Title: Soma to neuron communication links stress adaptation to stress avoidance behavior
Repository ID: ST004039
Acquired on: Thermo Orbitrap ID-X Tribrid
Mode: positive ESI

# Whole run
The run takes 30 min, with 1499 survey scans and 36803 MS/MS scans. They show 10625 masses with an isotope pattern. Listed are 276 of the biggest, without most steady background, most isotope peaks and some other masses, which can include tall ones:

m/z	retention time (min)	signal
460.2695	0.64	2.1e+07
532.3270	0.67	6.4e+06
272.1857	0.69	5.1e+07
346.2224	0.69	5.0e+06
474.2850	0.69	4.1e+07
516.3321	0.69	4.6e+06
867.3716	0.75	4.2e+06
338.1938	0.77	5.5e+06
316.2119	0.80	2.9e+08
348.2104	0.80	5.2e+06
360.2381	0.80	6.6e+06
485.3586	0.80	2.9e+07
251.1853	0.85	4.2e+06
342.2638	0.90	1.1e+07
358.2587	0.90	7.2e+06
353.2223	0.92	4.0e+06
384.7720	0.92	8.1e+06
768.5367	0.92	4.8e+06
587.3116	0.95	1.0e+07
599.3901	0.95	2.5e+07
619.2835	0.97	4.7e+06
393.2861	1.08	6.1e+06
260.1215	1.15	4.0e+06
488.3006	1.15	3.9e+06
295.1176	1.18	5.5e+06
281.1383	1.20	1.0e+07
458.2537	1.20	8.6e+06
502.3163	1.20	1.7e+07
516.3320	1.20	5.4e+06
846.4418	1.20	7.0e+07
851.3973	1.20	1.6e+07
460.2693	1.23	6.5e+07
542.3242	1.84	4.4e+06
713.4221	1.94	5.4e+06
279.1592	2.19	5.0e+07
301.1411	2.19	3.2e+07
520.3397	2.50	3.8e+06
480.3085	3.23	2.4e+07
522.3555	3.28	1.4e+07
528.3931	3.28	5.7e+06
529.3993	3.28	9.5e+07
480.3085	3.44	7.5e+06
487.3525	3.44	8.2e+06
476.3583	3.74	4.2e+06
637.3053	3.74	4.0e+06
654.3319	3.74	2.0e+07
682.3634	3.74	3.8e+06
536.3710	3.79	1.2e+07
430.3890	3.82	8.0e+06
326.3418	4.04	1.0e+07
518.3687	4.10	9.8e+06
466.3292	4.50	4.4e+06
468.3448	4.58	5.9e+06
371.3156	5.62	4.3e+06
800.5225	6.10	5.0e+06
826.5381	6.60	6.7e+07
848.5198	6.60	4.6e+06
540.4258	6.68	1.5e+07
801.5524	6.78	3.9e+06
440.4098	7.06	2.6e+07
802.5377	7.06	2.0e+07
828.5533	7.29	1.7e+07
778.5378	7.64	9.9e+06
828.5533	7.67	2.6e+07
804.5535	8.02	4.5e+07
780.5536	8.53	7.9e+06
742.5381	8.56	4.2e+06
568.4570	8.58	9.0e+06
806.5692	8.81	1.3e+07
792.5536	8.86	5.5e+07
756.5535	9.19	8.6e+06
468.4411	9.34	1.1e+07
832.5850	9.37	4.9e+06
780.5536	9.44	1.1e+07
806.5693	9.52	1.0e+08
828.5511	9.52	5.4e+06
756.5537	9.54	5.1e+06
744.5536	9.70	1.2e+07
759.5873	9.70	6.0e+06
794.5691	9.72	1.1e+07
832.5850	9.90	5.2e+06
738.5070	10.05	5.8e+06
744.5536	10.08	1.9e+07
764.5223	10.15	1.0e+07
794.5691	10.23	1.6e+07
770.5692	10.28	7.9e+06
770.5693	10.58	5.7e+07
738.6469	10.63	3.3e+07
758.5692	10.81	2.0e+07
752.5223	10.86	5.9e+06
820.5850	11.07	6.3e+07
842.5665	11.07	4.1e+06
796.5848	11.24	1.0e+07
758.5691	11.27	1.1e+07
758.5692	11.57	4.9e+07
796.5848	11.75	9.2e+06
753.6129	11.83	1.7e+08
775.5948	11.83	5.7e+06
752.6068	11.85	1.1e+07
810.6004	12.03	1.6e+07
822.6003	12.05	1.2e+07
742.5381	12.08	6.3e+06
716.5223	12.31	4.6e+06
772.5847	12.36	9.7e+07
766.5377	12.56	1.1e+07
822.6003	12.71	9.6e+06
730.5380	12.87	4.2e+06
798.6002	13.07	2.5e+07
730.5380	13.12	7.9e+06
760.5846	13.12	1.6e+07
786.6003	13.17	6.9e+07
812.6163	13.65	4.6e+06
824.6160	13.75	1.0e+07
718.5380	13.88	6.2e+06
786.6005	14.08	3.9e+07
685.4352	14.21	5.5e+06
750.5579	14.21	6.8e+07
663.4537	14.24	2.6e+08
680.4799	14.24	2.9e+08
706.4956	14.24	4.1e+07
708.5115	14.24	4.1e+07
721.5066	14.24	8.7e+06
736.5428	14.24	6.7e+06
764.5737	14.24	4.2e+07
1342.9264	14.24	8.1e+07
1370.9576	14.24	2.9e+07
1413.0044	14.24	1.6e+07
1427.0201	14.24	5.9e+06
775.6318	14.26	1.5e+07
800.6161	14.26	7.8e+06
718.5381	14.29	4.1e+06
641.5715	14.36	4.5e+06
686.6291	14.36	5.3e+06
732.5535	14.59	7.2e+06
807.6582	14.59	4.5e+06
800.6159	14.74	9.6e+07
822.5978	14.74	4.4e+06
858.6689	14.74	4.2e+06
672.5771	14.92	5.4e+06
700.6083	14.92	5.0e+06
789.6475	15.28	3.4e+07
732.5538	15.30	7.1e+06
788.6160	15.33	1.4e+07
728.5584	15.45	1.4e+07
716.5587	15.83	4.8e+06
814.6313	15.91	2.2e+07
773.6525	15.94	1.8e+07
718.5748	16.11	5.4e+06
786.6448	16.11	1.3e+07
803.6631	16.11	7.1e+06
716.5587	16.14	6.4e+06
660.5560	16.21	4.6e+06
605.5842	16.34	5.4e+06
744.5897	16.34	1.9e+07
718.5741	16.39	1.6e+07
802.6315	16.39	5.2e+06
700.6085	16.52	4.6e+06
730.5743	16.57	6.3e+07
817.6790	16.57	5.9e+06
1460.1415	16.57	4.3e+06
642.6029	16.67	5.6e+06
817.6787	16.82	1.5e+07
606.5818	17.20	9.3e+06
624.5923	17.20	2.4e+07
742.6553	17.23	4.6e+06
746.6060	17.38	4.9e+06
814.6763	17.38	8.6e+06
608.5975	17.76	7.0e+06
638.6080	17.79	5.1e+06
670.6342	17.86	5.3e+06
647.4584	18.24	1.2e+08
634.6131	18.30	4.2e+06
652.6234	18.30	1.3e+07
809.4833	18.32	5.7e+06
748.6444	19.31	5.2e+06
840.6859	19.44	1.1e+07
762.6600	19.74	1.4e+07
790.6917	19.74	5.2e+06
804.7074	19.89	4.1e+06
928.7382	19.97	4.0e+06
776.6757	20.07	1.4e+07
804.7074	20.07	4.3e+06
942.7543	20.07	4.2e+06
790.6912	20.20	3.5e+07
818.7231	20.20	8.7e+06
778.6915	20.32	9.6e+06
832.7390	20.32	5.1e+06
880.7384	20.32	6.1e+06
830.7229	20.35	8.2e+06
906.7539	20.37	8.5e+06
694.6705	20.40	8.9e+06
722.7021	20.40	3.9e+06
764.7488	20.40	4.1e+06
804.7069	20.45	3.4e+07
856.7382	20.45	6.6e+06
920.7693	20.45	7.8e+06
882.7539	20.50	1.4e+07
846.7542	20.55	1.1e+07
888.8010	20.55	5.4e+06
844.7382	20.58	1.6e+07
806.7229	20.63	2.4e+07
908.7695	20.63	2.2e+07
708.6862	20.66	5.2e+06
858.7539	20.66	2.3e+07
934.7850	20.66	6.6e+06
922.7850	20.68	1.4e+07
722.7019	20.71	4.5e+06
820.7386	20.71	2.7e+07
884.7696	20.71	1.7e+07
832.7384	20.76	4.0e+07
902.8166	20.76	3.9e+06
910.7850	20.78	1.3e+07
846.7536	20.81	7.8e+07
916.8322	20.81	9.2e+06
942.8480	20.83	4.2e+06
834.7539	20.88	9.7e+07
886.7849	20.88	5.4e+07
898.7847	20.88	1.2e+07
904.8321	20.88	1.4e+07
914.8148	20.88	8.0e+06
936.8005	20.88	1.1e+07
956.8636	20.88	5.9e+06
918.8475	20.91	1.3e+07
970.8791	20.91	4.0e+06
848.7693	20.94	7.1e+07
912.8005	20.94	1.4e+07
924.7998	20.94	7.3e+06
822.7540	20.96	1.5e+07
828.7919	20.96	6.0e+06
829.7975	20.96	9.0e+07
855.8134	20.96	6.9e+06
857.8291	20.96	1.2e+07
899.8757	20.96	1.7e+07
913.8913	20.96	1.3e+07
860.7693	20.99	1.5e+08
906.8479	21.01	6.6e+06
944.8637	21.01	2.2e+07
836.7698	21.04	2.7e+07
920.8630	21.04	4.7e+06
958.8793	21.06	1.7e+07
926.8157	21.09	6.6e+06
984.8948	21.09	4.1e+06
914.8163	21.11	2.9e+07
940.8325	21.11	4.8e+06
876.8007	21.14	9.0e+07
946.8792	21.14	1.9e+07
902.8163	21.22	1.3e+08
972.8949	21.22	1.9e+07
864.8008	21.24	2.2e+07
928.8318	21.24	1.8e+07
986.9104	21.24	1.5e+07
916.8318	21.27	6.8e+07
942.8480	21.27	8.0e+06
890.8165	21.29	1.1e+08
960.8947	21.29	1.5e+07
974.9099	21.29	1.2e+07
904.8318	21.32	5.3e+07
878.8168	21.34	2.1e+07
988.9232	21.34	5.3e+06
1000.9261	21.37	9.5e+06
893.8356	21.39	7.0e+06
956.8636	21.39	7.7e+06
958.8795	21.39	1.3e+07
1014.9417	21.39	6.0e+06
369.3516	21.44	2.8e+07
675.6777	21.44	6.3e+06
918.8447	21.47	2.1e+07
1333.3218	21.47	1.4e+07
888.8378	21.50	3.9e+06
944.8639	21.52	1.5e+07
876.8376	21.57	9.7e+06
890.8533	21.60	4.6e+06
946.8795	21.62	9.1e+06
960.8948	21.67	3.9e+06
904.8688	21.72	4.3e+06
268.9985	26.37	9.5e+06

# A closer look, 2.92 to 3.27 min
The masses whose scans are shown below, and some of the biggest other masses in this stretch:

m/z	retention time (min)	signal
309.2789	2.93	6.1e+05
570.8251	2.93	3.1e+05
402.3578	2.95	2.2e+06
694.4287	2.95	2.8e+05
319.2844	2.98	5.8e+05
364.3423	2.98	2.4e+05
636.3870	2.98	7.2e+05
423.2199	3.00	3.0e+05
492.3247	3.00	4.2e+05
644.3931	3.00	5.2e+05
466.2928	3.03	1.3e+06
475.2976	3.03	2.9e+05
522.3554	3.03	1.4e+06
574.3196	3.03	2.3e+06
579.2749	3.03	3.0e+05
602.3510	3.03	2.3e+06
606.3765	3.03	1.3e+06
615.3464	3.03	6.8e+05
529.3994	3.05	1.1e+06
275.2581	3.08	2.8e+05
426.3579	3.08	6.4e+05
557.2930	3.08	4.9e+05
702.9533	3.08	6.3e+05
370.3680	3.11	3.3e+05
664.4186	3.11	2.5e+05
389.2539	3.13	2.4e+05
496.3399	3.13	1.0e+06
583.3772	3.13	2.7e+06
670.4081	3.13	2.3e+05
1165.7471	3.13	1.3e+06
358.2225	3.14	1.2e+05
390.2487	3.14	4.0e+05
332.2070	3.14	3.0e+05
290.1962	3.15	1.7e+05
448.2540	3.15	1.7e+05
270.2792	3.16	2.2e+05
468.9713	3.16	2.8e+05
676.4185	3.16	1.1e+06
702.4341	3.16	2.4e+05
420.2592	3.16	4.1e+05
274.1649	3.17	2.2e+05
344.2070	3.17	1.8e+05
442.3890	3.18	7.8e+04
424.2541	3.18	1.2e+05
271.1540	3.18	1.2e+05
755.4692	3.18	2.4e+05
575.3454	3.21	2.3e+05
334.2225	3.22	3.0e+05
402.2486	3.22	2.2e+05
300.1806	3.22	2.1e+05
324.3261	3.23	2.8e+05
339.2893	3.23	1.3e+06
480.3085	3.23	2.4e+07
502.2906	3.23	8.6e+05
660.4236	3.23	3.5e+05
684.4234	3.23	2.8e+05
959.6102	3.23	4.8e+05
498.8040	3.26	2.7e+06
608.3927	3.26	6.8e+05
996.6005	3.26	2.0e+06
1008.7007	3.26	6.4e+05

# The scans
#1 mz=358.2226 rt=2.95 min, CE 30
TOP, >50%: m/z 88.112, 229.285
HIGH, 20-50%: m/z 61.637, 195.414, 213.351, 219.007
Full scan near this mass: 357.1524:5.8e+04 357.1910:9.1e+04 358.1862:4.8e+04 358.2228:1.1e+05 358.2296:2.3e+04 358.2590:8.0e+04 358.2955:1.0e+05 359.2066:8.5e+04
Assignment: Tentative composition C18H32NO6+. Another ion of the same compound would help confirm this. Some main peaks are unassigned, so the spectrum may be mixed. The spectrum may be mixed.

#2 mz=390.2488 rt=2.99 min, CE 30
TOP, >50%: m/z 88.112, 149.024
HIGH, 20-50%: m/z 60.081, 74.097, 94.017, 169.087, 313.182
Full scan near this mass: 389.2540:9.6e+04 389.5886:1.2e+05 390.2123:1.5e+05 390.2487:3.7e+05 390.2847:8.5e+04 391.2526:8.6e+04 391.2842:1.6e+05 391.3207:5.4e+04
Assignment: Tentative composition C19H36NO7+. A better scan would help confirm this. Confidence 0.82. The spectrum may be mixed.
Fragment ions: 60.081 C3H10N+; 74.097 C4H12N+; 88.112 C5H14N+; 149.024 C8H5O3+

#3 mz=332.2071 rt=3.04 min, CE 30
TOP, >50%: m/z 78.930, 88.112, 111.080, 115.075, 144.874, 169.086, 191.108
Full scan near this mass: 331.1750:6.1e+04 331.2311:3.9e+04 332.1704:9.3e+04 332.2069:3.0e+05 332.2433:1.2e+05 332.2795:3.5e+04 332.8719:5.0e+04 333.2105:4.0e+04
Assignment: Tentative composition C16H30NO6+. A better scan would help confirm this. Confidence 0.88. The spectrum may be mixed.
Fragment ions: 88.112 C5H14N+; 111.080 C7H11O+; 115.075 C6H11O2+; 169.086 C9H13O3+

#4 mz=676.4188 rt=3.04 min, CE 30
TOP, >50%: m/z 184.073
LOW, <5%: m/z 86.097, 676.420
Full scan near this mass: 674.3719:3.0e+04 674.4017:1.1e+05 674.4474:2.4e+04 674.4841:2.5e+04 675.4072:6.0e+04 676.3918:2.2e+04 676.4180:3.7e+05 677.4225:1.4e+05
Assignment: Probably PC 26:3;O2, C34H62NO10P, as [M+H]+. Confidence 0.87.
Fragment ions: 184.073 C5H15NO4P+; 676.420 C34H63NO10P+ (precursor)

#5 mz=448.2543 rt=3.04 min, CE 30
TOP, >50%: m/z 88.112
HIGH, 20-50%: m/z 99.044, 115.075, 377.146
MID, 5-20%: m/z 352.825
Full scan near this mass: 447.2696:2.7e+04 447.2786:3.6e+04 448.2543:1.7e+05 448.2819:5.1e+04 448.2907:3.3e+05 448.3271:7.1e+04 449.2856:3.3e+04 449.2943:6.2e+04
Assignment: By mass alone: 115.075 C6H11O2+, 99.044 C5H7O2+, 88.112 C5H14N+. The spectrum may be mixed.

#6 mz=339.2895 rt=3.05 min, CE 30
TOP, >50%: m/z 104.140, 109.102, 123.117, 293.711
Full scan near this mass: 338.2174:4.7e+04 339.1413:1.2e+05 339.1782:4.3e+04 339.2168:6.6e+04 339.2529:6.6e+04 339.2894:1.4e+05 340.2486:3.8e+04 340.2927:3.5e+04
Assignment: The ion is C21H39O3+. A better scan would help confirm this. Confidence 0.93. The spectrum may be mixed.
Possible structures for C21H38O3 [M+H]+ (probability): Ilanefuranone, CCCCCCCCCCCCCCC1(C)OC(CCO)=CC1=O 15%; 3-hexadecylidene-5-(hydroxymethyl)oxolan-2-one, CCCCCCCCCCCCCCCC=C1CC(CO)OC1=O 3%; something else 82%
Fragment ions: 109.102 C8H13+; 123.117 C9H15+

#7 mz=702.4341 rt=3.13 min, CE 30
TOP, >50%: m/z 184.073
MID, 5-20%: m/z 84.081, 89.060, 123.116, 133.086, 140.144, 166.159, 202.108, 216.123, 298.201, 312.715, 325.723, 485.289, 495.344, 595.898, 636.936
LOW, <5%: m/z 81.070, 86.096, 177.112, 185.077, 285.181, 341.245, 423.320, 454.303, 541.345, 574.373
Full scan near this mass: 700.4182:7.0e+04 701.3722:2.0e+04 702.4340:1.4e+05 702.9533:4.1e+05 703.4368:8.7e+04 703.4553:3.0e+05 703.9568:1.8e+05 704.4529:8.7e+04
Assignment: Tentative composition C36H65NO10P+. Confidence 0.55. The spectrum may be mixed.
Fragment ions: 84.081 C5H10N+; 123.116 C9H15+; 140.144 C9H18N+; 166.159 C11H20N+; 184.073 C5H15NO4P+; 202.108 C9H16NO4+; 216.123 C10H18NO4+; 298.201 C16H28NO4+; 341.245 C16H38O5P+; 495.344 C25H52O7P+

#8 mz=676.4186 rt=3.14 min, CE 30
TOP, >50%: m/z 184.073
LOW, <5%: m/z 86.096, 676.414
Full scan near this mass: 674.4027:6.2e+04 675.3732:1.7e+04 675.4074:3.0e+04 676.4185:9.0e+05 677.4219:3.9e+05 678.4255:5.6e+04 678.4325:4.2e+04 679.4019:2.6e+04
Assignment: Probably PC 26:3;O2, C34H62NO10P, as [M+H]+. Confidence 0.87.
Fragment ions: 184.073 C5H15NO4P+; 676.414 C34H63NO10P+ (precursor)

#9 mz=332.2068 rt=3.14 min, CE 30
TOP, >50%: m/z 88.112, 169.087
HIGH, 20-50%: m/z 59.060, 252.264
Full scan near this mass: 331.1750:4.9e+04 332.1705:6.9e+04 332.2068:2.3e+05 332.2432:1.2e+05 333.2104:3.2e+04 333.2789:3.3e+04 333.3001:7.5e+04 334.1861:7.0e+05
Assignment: Tentative composition C16H30NO6+. Another ion of the same compound would help confirm this. The spectrum may be mixed.

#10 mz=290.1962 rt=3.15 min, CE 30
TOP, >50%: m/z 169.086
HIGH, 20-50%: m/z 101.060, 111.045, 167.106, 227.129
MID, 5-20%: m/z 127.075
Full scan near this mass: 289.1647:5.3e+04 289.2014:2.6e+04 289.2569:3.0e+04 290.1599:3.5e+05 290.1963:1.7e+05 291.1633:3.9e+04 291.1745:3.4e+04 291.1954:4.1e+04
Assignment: Tentative composition C14H28NO5+. A better scan would help confirm this. Some main peaks are unassigned, so the spectrum may be mixed. The spectrum may be mixed.

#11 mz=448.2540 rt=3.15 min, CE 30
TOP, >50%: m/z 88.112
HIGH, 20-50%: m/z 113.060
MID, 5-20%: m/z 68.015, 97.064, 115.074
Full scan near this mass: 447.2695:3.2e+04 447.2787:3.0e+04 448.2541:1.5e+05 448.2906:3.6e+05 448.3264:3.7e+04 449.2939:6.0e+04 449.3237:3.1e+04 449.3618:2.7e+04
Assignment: By mass alone: 97.064 C6H9O+, 88.112 C5H14N+. The spectrum may be mixed.

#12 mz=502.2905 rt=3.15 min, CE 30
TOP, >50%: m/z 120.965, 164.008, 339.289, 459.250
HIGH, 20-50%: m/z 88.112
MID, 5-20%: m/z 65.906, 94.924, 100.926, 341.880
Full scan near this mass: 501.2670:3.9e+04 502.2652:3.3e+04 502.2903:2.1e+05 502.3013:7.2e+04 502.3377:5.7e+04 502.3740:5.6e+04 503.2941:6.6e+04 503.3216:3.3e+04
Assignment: Likely formula C23H46NO7P ([M+Na]+, ion C23H46NNaO7P+). The spectrum may be mixed.

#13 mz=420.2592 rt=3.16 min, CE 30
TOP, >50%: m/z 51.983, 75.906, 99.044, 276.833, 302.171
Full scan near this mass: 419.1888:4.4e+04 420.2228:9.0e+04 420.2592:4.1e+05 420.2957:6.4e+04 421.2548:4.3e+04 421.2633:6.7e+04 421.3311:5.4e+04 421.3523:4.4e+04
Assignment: Tentative composition C20H38NO8+. A better scan would help confirm this. Some main peaks are unassigned, so the spectrum may be mixed.

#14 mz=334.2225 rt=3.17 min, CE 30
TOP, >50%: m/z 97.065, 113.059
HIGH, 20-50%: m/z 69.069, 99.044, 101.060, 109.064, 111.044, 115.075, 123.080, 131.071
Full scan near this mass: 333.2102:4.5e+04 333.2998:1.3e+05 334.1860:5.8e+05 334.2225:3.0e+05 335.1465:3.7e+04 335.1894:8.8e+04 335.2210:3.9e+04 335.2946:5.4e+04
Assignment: Likely formula C16H28O6 ([M+NH4]+, ion C16H32NO6+). Confidence 0.74. The spectrum may be mixed.
Fragment ions: 69.069 C5H9+; 97.065 C6H9O+; 99.044 C5H7O2+; 101.060 C5H9O2+; 109.064 C7H9O+; 111.044 C6H7O2+; 113.059 C6H9O2+; 115.075 C6H11O2+; 123.080 C8H11O+

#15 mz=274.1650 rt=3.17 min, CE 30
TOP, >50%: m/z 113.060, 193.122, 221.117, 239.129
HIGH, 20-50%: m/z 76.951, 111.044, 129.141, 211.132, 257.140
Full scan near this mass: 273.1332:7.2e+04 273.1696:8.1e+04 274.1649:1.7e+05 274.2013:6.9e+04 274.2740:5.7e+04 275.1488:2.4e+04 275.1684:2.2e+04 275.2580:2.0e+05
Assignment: Likely formula C13H20O5 ([M+NH4]+, ion C13H24NO5+). Confidence 0.97.
Fragment ions: 111.044 C6H7O2+; 113.060 C6H9O2+; 193.122 C12H17O2+; 211.132 C12H19O3+; 221.117 C13H17O3+

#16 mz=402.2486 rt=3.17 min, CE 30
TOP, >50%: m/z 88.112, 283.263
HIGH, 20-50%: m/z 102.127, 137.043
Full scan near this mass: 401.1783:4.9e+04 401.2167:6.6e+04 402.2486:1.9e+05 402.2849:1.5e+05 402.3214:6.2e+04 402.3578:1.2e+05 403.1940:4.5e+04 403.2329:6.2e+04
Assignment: Tentative composition C20H36NO7+. Another ion of the same compound would help confirm this. Confidence 0.68. The spectrum may be mixed.
Fragment ions: 88.112 C5H14N+; 102.127 C6H16N+; 137.043 C4H9O5+; 283.263 C18H35O2+

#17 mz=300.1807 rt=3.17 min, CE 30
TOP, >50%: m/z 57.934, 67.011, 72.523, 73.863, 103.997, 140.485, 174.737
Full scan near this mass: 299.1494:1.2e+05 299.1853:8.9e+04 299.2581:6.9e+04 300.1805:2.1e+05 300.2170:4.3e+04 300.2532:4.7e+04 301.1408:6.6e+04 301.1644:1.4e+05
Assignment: Tentative composition C15H26NO5+. A better scan would help confirm this. Some main peaks are unassigned, so the spectrum may be mixed.

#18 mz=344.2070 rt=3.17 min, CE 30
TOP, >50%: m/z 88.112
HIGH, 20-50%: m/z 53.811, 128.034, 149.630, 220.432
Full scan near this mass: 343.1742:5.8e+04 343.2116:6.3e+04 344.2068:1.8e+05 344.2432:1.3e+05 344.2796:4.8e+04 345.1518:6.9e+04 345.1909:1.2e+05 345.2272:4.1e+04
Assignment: Tentative composition C17H30NO6+. A better scan would help confirm this. Confidence 0.87. The spectrum may be mixed.
Fragment ions: 88.112 C5H14N+; 128.034 C5H6NO3+

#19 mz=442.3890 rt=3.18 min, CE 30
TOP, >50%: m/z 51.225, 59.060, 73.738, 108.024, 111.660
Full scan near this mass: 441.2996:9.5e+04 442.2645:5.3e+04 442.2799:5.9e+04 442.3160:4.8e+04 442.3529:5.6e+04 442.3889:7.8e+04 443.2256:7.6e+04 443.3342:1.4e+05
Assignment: The ion is C26H52NO4+. A better scan would help confirm this. Some main peaks are unassigned, so the spectrum may be mixed. The spectrum may be mixed.

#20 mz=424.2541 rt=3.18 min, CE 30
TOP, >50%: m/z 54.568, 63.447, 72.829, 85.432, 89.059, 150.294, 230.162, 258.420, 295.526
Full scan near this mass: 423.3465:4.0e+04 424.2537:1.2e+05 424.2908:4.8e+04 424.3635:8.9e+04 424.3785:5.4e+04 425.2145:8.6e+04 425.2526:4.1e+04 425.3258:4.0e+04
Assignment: Tentative composition C19H38NO9+. Another ion of the same compound would help confirm this. Some main peaks are unassigned, so the spectrum may be mixed. The spectrum may be mixed.

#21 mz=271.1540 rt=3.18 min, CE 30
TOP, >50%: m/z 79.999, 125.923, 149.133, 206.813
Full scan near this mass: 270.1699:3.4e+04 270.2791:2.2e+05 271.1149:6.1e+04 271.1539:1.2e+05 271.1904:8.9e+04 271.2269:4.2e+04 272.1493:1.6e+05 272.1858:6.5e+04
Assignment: Tentative composition C14H23O5+. Another ion of the same compound would help confirm this. The spectrum may be mixed.

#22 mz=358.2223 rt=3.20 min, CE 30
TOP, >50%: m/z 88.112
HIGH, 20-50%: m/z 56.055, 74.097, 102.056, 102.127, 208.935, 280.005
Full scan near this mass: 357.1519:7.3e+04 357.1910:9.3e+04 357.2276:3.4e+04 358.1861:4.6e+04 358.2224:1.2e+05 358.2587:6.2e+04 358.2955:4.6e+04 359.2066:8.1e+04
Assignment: The ion is C18H32NO6+. Another ion of the same compound would help confirm this. Confidence 0.94.
Fragment ions: 74.097 C4H12N+; 88.112 C5H14N+; 102.127 C6H16N+

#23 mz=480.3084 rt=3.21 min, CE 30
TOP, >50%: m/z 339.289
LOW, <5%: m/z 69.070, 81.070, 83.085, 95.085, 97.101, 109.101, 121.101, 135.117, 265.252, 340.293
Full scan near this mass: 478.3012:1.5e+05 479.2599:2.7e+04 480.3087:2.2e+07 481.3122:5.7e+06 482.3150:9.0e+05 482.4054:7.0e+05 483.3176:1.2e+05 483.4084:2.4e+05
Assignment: Appears at about the same time as scan 12, and the two masses fit one molecule, C23H46NO7P, as [M+Na]+ there and [M+H]+ here. Level 3: LPE 18:1 | C23H46NO7P | [M+H]+.
Fragment ions: 339.289 C21H39O3+

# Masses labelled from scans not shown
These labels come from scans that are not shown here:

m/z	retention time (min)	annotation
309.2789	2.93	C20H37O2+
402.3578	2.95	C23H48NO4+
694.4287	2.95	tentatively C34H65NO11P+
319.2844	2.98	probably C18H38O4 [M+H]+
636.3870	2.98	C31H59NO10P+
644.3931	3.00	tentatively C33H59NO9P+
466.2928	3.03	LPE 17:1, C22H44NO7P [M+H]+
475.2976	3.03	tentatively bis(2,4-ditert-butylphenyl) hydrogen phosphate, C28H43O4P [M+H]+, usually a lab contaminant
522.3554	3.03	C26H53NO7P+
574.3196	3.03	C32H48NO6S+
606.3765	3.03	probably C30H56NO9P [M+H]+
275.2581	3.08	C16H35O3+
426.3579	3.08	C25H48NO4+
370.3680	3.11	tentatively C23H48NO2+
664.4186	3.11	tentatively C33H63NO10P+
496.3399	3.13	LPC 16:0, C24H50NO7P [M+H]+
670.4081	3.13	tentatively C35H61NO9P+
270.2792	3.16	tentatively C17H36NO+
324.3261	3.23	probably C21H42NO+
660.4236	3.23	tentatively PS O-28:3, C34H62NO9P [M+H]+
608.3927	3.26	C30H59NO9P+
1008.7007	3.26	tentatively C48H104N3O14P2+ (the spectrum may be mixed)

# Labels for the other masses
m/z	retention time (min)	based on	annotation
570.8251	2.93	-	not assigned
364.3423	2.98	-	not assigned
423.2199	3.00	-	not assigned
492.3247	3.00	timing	probably [M+NH4]+ of the molecule that gives 475.2976 (C28H43O4P), usually a lab contaminant
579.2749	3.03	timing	probably [M+Na]+ of the molecule that gives 574.3196 (C32H44O6S)
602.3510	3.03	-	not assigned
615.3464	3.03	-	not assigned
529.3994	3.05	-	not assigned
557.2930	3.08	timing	probably [M+H]+ of the molecule that gives 574.3196 (C32H44O6S)
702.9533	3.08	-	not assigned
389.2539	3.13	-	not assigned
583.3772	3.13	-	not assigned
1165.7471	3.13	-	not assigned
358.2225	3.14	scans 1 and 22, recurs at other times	tentatively C18H32NO6+ (the spectrum may be mixed) (perhaps background, or a peak's tail)
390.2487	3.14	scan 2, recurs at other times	tentatively C19H36NO7+ (the spectrum may be mixed) (perhaps background, or a peak's tail)
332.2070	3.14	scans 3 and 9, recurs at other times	tentatively C16H30NO6+ (the spectrum may be mixed) (perhaps background, or a peak's tail)
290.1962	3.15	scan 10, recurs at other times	tentatively C14H28NO5+ (the spectrum may be mixed) (perhaps background, or a peak's tail)
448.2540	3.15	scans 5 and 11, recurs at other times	not assigned (perhaps background, or a peak's tail)
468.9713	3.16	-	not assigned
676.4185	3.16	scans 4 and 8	likely PC 26:3;O2, C34H62NO10P [M+H]+
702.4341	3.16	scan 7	tentatively C36H65NO10P+ (the spectrum may be mixed)
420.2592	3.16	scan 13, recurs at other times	tentatively C20H38NO8+ (the spectrum may be mixed) (perhaps background, or a peak's tail)
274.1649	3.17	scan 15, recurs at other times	probably C13H20O5 [M+NH4]+ (perhaps background, or a peak's tail)
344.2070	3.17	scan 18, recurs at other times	tentatively C17H30NO6+ (the spectrum may be mixed) (perhaps background, or a peak's tail)
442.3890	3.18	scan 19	probably C26H52NO4+ (the spectrum may be mixed)
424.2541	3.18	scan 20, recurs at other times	tentatively C19H38NO9+ (the spectrum may be mixed) (perhaps background, or a peak's tail)
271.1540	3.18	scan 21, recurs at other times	tentatively C14H23O5+ (the spectrum may be mixed) (perhaps background, or a peak's tail)
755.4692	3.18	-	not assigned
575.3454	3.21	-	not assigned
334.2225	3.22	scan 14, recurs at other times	probably C16H28O6 [M+NH4]+ (the spectrum may be mixed) (perhaps background, or a peak's tail)
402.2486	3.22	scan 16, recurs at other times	tentatively C20H36NO7+ (the spectrum may be mixed) (perhaps background, or a peak's tail)
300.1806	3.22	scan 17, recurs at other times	tentatively C15H26NO5+ (the spectrum may be mixed) (perhaps background, or a peak's tail)
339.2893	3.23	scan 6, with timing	C21H39O3+, probably an in-source fragment of the molecule that gives 480.3085 (LPE 18:1)
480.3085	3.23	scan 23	LPE 18:1, C23H46NO7P [M+H]+
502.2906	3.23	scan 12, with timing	probably [M+Na]+ of the molecule that gives 480.3085 (LPE 18:1)
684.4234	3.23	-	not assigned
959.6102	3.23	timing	probably [2M+H]+ of the molecule that gives 480.3085 (LPE 18:1)
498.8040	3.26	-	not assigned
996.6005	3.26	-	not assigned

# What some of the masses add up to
- At 3.03 min, 2 masses probably come from one molecule, tentatively bis(2,4-ditert-butylphenyl) hydrogen phosphate (C28H43O4P), usually a lab contaminant: 475.2976 [M+H]+ and 492.3247 [M+NH4]+.
- At 3.03 min, 3 masses probably come from one molecule, C32H44O6S: 574.3196 [M+NH4]+, 557.2930 [M+H]+ and 579.2749 [M+Na]+.
- At 3.23 min, 4 masses probably come from one molecule, LPE 18:1 (C23H46NO7P): 480.3085 [M+H]+, 502.2906 [M+Na]+, 959.6102 [2M+H]+ and 339.2893 fragment.